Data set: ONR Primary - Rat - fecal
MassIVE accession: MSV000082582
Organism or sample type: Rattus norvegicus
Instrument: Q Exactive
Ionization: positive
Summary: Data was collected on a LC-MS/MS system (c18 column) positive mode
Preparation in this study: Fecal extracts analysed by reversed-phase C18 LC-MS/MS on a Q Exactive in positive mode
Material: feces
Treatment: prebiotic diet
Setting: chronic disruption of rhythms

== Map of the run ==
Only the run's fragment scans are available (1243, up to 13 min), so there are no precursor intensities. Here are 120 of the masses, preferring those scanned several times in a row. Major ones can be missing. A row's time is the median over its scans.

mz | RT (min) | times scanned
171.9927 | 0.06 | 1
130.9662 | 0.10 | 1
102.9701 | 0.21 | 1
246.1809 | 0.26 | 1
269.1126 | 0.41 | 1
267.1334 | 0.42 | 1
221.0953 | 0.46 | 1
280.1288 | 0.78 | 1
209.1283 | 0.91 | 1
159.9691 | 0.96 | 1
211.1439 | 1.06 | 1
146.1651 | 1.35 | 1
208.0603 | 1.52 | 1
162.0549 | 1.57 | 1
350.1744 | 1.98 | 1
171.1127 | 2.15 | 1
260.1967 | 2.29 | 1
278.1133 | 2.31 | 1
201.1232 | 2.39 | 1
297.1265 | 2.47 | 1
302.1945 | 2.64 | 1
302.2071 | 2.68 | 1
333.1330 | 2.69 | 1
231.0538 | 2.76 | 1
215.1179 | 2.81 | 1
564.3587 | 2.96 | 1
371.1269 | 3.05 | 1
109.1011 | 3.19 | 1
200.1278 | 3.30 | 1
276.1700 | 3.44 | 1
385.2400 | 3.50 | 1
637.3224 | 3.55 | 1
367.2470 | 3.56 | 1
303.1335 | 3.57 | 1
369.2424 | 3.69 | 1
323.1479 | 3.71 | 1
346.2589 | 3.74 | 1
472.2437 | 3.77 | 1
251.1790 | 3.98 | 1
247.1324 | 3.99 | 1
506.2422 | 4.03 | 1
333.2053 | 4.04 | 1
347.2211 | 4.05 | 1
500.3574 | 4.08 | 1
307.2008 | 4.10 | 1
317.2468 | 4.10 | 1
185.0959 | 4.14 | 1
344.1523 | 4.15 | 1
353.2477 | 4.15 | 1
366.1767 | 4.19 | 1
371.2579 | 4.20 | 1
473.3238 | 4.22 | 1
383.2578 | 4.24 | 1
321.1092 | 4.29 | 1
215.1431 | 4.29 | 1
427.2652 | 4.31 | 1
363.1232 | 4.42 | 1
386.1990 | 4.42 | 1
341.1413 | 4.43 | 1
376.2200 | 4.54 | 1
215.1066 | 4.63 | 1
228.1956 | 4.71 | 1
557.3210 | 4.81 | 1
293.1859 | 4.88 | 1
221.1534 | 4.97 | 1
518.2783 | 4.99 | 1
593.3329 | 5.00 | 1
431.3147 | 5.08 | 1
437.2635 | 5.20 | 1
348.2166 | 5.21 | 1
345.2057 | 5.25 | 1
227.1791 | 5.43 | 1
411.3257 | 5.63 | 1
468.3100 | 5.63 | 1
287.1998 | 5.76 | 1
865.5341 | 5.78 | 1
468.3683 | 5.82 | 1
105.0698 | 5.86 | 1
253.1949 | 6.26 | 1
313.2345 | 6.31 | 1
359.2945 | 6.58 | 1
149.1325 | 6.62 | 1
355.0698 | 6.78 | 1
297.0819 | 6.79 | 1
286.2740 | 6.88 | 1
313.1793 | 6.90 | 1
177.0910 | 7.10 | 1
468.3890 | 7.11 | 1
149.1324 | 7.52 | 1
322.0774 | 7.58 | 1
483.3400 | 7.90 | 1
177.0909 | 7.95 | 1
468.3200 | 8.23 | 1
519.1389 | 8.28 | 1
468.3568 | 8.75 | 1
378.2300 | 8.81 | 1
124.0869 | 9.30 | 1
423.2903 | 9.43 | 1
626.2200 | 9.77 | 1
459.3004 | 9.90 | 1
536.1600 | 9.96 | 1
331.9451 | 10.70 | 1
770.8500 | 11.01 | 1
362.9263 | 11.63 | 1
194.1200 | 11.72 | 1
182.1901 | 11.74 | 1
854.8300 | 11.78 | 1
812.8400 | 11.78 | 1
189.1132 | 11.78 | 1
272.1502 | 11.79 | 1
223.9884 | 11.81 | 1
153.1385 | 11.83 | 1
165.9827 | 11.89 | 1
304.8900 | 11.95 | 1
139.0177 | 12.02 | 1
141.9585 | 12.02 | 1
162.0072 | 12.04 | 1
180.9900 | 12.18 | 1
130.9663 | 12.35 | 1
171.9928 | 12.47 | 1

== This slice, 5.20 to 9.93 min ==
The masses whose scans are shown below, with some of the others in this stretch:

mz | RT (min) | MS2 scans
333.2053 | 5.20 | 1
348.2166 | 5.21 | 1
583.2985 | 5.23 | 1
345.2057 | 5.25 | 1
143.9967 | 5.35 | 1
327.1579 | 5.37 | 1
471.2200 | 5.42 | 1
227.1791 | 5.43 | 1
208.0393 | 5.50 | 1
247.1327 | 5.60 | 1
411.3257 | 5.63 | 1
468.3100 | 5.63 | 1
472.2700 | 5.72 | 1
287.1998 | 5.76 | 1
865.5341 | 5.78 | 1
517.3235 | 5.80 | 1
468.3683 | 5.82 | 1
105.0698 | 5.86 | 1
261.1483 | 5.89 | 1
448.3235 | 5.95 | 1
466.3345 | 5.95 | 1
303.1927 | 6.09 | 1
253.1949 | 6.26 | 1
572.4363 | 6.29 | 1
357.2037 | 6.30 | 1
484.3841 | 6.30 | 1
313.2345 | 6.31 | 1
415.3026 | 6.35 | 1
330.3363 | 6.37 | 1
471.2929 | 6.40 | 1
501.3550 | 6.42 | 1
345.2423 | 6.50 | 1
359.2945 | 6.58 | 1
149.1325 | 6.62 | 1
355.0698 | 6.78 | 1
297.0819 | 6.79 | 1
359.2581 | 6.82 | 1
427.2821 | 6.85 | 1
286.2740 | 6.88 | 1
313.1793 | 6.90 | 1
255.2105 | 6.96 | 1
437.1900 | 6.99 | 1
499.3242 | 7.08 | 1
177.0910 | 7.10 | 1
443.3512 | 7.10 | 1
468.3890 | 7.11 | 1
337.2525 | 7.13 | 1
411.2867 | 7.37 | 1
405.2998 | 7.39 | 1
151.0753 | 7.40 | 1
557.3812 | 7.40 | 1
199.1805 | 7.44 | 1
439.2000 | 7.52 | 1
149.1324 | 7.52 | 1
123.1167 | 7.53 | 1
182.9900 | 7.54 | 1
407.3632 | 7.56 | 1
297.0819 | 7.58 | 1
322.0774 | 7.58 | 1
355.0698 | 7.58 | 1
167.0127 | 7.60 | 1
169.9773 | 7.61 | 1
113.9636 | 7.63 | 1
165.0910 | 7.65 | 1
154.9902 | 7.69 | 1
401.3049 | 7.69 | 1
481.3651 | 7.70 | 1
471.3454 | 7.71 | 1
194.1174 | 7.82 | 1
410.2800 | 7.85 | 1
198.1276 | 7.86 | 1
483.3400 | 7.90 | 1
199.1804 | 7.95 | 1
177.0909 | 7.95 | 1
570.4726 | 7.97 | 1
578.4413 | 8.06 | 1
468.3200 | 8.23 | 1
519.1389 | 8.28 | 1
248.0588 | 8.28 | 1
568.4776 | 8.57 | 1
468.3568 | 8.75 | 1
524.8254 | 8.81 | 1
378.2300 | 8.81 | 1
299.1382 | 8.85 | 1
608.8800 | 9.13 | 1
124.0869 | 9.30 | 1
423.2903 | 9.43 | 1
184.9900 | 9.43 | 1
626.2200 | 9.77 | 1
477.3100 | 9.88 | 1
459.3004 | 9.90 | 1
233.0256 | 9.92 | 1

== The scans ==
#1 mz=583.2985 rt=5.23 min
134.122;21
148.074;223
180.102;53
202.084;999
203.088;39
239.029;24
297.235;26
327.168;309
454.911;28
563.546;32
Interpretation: Tentative formulas, best first: C25H48N2O11P+ 0.17.

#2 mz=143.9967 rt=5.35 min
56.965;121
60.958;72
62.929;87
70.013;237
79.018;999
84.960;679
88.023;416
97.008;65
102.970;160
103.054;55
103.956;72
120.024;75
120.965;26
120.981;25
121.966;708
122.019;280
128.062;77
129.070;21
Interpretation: By mass alone: 79.018 C5H3O+.

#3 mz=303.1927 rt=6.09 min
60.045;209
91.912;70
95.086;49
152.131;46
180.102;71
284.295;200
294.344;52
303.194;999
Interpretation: By mass alone: 95.086 C7H11+, 60.045 C2H6NO+.

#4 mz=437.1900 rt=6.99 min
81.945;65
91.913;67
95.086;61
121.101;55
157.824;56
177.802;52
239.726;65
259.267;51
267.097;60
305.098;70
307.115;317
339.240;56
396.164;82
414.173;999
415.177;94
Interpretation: By mass alone: 121.101 C9H13+, 95.086 C7H11+.

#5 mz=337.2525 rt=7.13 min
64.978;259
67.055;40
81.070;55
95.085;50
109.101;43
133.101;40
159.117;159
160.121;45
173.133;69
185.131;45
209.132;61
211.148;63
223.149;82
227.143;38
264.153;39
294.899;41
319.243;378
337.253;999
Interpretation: Ion formula probably C24H33O+.
Assigned peaks:
  67.055 C5H7+
  81.070 C6H9+
  95.085 C7H11+
  109.101 C8H13+
  133.101 C10H13+
  159.117 C12H15+
  173.133 C13H17+
  209.132 C16H17+
  211.148 C16H19+
  223.149 C17H19+
  227.143 C16H19O+
  319.243 C24H31+ loss of H2O
  337.253 C24H33O+ (precursor)

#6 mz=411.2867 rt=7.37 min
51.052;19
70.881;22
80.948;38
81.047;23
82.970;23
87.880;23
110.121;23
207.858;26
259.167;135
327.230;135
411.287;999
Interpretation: Ion formula probably C25H40NaO3+. A better scan would help confirm this.
Assigned peaks:
  259.167 C15H24NaO2+
  327.230 C20H32NaO2+ loss of C5H8O
  411.287 C25H40NaO3+ (precursor)

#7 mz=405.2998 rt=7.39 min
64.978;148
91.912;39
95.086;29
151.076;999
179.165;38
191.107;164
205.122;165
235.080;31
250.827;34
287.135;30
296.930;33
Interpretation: Tentatively 11'-Carboxy-gamma-chromanol, Cc1c(O)cc2c(c1C)OC(C)(CCCC(C)CCCC(C)CCC(=O)O)CC2 or a related isomer (C25H40O4, [M+H]+). Likely class: Prenol lipids.
Assigned peaks:
  151.076 C9H11O2+
  191.107 C12H15O2+
  205.122 C13H17O2+

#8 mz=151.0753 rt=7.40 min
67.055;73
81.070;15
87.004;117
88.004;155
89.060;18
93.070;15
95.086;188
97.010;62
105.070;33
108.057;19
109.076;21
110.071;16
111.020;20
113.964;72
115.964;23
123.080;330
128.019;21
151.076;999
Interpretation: The ion is C9H11O2+. A better scan would help confirm this.
Assigned peaks:
  67.055 C5H7+ loss of C4H4O2
  81.070 C6H9+ loss of C3H2O2
  93.070 C7H9+ loss of C2H2O2
  95.086 C7H11+ loss of C2O2
  105.070 C8H9+ loss of CH2O2
  123.080 C8H11O+ loss of CO
  151.076 C9H11O2+ (precursor)

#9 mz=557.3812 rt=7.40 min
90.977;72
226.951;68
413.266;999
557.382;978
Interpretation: Ion formula probably C32H54NaO6+.
Assigned peaks:
  413.266 C24H38NaO4+
  557.382 C32H54NaO6+ (precursor)
Candidates for C32H54O6 [M+Na]+, with the chance of each:
  CCC(C)(C)C(=O)OC12CC3CC(OC(C)OC4CCCCC4)(C1)CC(OC(C)OC1CCCCC1)(C3)C2: 0.24
  not listed: 0.76

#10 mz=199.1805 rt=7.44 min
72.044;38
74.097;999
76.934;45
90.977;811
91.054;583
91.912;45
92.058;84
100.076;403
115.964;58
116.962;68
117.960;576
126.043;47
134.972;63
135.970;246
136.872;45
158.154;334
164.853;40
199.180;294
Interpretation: Ion formula probably C11H23N2O+. Likely class: Organic carbonic acids and derivatives.
Assigned peaks:
  74.097 C4H12N+
  91.054 C7H7+
  100.076 C5H10NO+ loss of C6H13N
  158.154 C9H20NO+ loss of C2H3N
  199.180 C11H23N2O+ (precursor)

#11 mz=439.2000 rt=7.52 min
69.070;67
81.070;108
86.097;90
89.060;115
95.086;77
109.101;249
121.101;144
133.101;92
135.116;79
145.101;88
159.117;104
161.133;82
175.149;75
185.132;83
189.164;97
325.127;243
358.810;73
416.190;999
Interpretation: By mass alone: 161.133 C12H17+, 159.117 C12H15+, 145.101 C11H13+, 135.116 C10H15+, 133.101 C10H13+, 121.101 C9H13+, 109.101 C8H13+, 95.086 C7H11+, 89.060 C4H9O2+, 86.097 C5H12N+, 81.070 C6H9+, 69.070 C5H9+.

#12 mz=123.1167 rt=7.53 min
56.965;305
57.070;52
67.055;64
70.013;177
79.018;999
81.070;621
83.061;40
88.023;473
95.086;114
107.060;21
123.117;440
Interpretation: Ion formula probably C9H15+. Some main peaks are unassigned, so the spectrum may be mixed.

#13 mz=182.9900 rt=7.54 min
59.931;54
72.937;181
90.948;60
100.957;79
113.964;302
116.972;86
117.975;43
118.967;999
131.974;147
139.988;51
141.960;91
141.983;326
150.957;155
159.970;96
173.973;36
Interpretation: Likely inorganic or metal-containing ion.

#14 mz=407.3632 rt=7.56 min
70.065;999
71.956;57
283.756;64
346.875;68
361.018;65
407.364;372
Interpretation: Ion formula probably C25H47N2O2+.
Assigned peaks:
  70.065 C4H8N+
  407.364 C25H47N2O2+ (precursor)

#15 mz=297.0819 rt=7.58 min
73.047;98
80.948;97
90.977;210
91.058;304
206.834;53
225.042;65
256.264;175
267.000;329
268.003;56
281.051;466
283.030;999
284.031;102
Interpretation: Likely iron adduct ion: FeC10H25O4S+.

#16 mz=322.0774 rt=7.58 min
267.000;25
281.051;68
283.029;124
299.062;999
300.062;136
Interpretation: Likely siloxane background ion.

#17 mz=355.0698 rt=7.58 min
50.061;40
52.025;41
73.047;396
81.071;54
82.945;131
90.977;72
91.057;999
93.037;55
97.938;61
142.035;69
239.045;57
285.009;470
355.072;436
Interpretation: Likely siloxane background ion.

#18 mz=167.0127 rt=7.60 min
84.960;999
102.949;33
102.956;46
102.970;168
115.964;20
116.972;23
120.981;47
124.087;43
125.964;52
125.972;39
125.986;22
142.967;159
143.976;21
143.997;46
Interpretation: Likely inorganic or metal-containing ion.

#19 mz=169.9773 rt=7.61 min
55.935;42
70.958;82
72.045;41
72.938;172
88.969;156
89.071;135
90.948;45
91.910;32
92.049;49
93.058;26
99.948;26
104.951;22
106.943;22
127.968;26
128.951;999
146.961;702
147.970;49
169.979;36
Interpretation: Likely inorganic or metal-containing ion.

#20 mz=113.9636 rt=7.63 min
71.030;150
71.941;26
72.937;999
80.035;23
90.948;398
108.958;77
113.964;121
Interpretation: Likely iron adduct ion: FeC2H4NO+.

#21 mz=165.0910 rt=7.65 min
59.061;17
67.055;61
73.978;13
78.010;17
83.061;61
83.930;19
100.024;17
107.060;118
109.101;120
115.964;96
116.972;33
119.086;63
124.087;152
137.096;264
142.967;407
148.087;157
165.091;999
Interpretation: The ion is C10H13O2+.

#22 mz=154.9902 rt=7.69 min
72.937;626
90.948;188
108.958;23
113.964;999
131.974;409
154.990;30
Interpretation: Likely inorganic or metal-containing ion.

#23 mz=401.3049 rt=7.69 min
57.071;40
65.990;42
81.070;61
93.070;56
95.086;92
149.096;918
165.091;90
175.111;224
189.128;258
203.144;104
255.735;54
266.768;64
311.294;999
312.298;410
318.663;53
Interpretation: C26H41O3+; most likely C26H40O3 as [M+H]+. No structure assigned.
Assigned peaks:
  57.071 C4H9+
  81.070 C6H9+
  93.070 C7H9+
  95.086 C7H11+
  149.096 C10H13O+
  165.091 C10H13O2+
  175.111 C12H15O+
  189.128 C13H17O+
  203.144 C14H19O+

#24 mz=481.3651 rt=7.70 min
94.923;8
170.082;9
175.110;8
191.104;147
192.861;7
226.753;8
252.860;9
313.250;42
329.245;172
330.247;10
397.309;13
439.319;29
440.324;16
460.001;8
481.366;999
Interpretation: Ion formula probably C30H50NaO3+.
Assigned peaks:
  175.110 C10H16NaO+
  191.104 C10H16NaO2+
  313.250 C20H34NaO+
  329.245 C20H34NaO2+
  439.319 C27H44NaO3+ loss of C3H6
  481.366 C30H50NaO3+ (precursor)

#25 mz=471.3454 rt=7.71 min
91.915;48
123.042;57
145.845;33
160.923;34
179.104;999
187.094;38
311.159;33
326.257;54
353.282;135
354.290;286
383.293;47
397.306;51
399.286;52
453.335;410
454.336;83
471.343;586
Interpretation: Losses from the precursor: H2O to 453.335. Tentative formulas, best first: C28H48NaO4+ 0.16.

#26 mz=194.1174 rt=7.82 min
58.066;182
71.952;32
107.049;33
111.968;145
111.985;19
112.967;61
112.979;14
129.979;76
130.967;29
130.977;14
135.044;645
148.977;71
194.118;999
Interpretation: C11H16NO2+; most likely C11H16NO2 as [M]+. No structure assigned.
Assigned peaks:
  58.066 C3H8N+
  107.049 C7H7O+ loss of C4H9NO
  135.044 C8H7O2+ loss of C3H9N
  194.118 C11H16NO2+ (precursor)
Candidates for C11H16NO2 [M]+, with the chance of each:
  (4-carboxyphenyl)methyl-trimethylazanium, C[N+](C)(C)Cc1ccc(C(=O)O)cc1: 0.53
  not listed: 0.47

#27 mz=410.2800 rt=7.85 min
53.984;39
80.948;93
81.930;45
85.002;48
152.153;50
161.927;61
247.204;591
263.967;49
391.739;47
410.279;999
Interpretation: Ion formula probably C25H36N3O2+.
Assigned peaks:
  85.002 C2HN2O2+
  247.204 C15H25N3+•
  410.279 C25H36N3O2+ (precursor)

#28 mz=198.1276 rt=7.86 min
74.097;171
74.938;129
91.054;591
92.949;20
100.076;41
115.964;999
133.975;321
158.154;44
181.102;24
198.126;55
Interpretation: The ion is C14H16N+. Some main peaks are unassigned, so the spectrum may be mixed.

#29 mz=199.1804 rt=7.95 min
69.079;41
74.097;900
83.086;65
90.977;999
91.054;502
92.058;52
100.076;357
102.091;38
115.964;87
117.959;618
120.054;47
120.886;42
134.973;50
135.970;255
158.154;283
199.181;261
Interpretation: Ion formula probably C11H23N2O+. Likely class: Organic carbonic acids and derivatives.
Assigned peaks:
  74.097 C4H12N+
  83.086 C6H11+
  91.054 C7H7+
  100.076 C5H10NO+ loss of C6H13N
  158.154 C9H20NO+ loss of C2H3N
  199.181 C11H23N2O+ (precursor)
Candidates for C11H22N2O [M+H]+, with the chance of each:
  3-cyclohexyl-1,1-diethylurea, CCN(CC)C(=O)NC1CCCCC1: 0.49
  not listed: 0.51

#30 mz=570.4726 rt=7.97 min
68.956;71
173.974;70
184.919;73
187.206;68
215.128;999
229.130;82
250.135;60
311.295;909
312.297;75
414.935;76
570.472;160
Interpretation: Tentative formulas, best first: C33H64NO6+ 0.66. If C33H64NO6+: peaks explained: 311.295 C20H39O2+, 215.128 C11H19O4+, 187.206 C12H27O+.

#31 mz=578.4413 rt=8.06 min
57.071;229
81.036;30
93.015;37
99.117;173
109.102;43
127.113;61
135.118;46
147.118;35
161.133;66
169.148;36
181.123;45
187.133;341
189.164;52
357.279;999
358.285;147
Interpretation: C34H60NO6+; most likely C34H56O6 as [M+NH4]+. No structure assigned.
Assigned peaks:
  57.071 C4H9+
  99.117 C7H15+
  109.102 C8H13+
  127.113 C8H15O+
  135.118 C10H15+
  161.133 C12H17+
  181.123 C11H17O2+
  187.133 C10H19O3+
  189.164 C14H21+
  357.279 C24H37O2+

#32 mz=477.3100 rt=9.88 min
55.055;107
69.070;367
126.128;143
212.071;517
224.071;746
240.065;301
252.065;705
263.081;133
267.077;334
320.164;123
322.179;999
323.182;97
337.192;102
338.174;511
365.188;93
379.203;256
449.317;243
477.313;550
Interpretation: By mass alone: 126.128 C8H16N+, 69.070 C5H9+, 55.055 C4H7+. Tentative formulas, best first: C30H41N2O3+ 0.25.

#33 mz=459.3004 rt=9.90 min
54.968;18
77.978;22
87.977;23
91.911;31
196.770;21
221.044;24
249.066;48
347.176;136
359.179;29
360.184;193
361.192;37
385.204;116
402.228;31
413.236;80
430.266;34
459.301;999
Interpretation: Tentative formulas, best first: C30H39N2O2+ 0.48.

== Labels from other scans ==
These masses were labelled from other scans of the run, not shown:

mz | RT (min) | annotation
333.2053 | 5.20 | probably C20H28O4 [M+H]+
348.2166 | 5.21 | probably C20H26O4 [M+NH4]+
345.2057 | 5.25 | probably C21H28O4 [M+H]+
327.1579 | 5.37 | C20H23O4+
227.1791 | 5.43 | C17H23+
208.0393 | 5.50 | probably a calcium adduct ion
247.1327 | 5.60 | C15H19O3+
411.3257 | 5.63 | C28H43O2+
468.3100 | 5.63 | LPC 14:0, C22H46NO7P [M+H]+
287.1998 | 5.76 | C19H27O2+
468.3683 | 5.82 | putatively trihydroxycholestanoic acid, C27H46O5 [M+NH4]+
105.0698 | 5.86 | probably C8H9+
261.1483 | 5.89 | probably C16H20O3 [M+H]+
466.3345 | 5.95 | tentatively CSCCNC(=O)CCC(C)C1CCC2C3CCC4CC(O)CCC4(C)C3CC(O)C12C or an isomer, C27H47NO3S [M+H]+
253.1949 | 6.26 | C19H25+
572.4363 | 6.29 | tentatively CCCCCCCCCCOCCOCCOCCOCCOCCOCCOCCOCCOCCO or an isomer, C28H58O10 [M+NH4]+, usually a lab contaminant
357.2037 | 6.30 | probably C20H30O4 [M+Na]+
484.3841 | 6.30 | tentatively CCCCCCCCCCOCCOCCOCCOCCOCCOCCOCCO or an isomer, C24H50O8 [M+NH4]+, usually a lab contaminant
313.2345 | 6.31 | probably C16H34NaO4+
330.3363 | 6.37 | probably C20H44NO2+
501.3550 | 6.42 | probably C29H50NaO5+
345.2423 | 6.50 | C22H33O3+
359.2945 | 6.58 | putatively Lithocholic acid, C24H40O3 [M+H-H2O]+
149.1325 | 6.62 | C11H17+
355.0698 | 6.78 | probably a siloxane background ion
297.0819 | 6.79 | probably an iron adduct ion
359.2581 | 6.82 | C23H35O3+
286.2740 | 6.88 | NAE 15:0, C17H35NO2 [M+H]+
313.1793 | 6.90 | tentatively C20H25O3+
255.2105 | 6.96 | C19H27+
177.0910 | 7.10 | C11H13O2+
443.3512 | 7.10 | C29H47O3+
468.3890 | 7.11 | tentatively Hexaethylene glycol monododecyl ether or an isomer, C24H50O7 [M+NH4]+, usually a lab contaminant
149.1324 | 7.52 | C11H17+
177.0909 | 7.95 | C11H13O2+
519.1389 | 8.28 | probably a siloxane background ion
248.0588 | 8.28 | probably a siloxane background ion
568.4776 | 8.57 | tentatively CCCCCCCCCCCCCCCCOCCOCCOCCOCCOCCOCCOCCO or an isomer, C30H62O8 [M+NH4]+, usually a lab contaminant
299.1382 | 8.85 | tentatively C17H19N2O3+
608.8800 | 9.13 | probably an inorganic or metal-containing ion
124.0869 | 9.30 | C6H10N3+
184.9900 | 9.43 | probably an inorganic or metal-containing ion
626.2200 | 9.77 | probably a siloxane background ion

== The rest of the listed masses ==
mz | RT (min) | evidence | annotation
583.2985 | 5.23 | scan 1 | unlabelled
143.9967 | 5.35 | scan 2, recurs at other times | unlabelled (perhaps background, or a peak's tail)
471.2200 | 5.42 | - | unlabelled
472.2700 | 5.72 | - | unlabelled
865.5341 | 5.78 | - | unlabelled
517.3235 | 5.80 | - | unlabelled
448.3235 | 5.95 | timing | probably [M+H-H2O]+ of the molecule that gives 466.3345 (C27H47NO3S)
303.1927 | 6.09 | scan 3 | unlabelled
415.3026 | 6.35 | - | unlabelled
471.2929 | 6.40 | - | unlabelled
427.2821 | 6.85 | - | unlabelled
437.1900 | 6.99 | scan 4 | unlabelled
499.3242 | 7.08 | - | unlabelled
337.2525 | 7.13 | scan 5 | tentatively C24H33O+
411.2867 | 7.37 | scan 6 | tentatively C25H40NaO3+
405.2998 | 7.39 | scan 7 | tentatively 11'-Carboxy-gamma-chromanol or an isomer, C25H40O4 [M+H]+
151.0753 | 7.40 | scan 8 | probably C9H11O2+
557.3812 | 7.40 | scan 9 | tentatively C32H54NaO6+
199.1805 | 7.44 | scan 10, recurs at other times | tentatively C11H23N2O+ (perhaps background, or a peak's tail)
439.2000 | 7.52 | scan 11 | unlabelled
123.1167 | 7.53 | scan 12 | tentatively C9H15+ (the spectrum may be mixed)
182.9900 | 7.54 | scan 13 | probably an inorganic or metal-containing ion
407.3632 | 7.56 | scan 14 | tentatively C25H47N2O2+
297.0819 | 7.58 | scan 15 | probably an iron adduct ion
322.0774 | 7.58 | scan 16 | probably a siloxane background ion
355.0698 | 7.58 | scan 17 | probably a siloxane background ion
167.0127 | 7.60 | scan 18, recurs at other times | probably an inorganic or metal-containing ion (perhaps background, or a peak's tail)
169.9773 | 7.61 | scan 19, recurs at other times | probably an inorganic or metal-containing ion (perhaps background, or a peak's tail)
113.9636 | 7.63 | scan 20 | probably an iron adduct ion
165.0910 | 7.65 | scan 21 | probably C10H13O2+
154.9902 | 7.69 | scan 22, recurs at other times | probably an inorganic or metal-containing ion (perhaps background, or a peak's tail)
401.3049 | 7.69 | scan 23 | probably C26H40O3 [M+H]+
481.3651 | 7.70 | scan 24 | tentatively C30H50NaO3+
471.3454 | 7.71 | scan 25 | unlabelled
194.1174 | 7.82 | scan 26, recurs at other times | probably C11H16NO2 [M]+ (perhaps background, or a peak's tail)
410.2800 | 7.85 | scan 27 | tentatively C25H36N3O2+
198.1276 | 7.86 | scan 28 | probably C14H16N+ (the spectrum may be mixed)
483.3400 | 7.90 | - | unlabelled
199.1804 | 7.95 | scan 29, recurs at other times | tentatively C11H23N2O+ (perhaps background, or a peak's tail)
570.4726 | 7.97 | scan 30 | unlabelled
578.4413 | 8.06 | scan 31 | probably C34H56O6 [M+NH4]+
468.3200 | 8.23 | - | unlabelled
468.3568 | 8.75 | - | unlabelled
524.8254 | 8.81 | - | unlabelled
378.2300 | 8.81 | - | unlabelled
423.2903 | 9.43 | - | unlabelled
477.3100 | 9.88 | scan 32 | unlabelled
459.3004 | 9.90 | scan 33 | unlabelled
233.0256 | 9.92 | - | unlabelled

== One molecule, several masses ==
- At 5.95 min, 2 masses probably come from one molecule, tentatively CSCCNC(=O)CCC(C)C1CCC2C3CCC4CC(O)CCC4(C)C3CC(O)C12C or an isomer (C27H47NO3S): 466.3345 [M+H]+ and 448.3235 [M+H-H2O]+.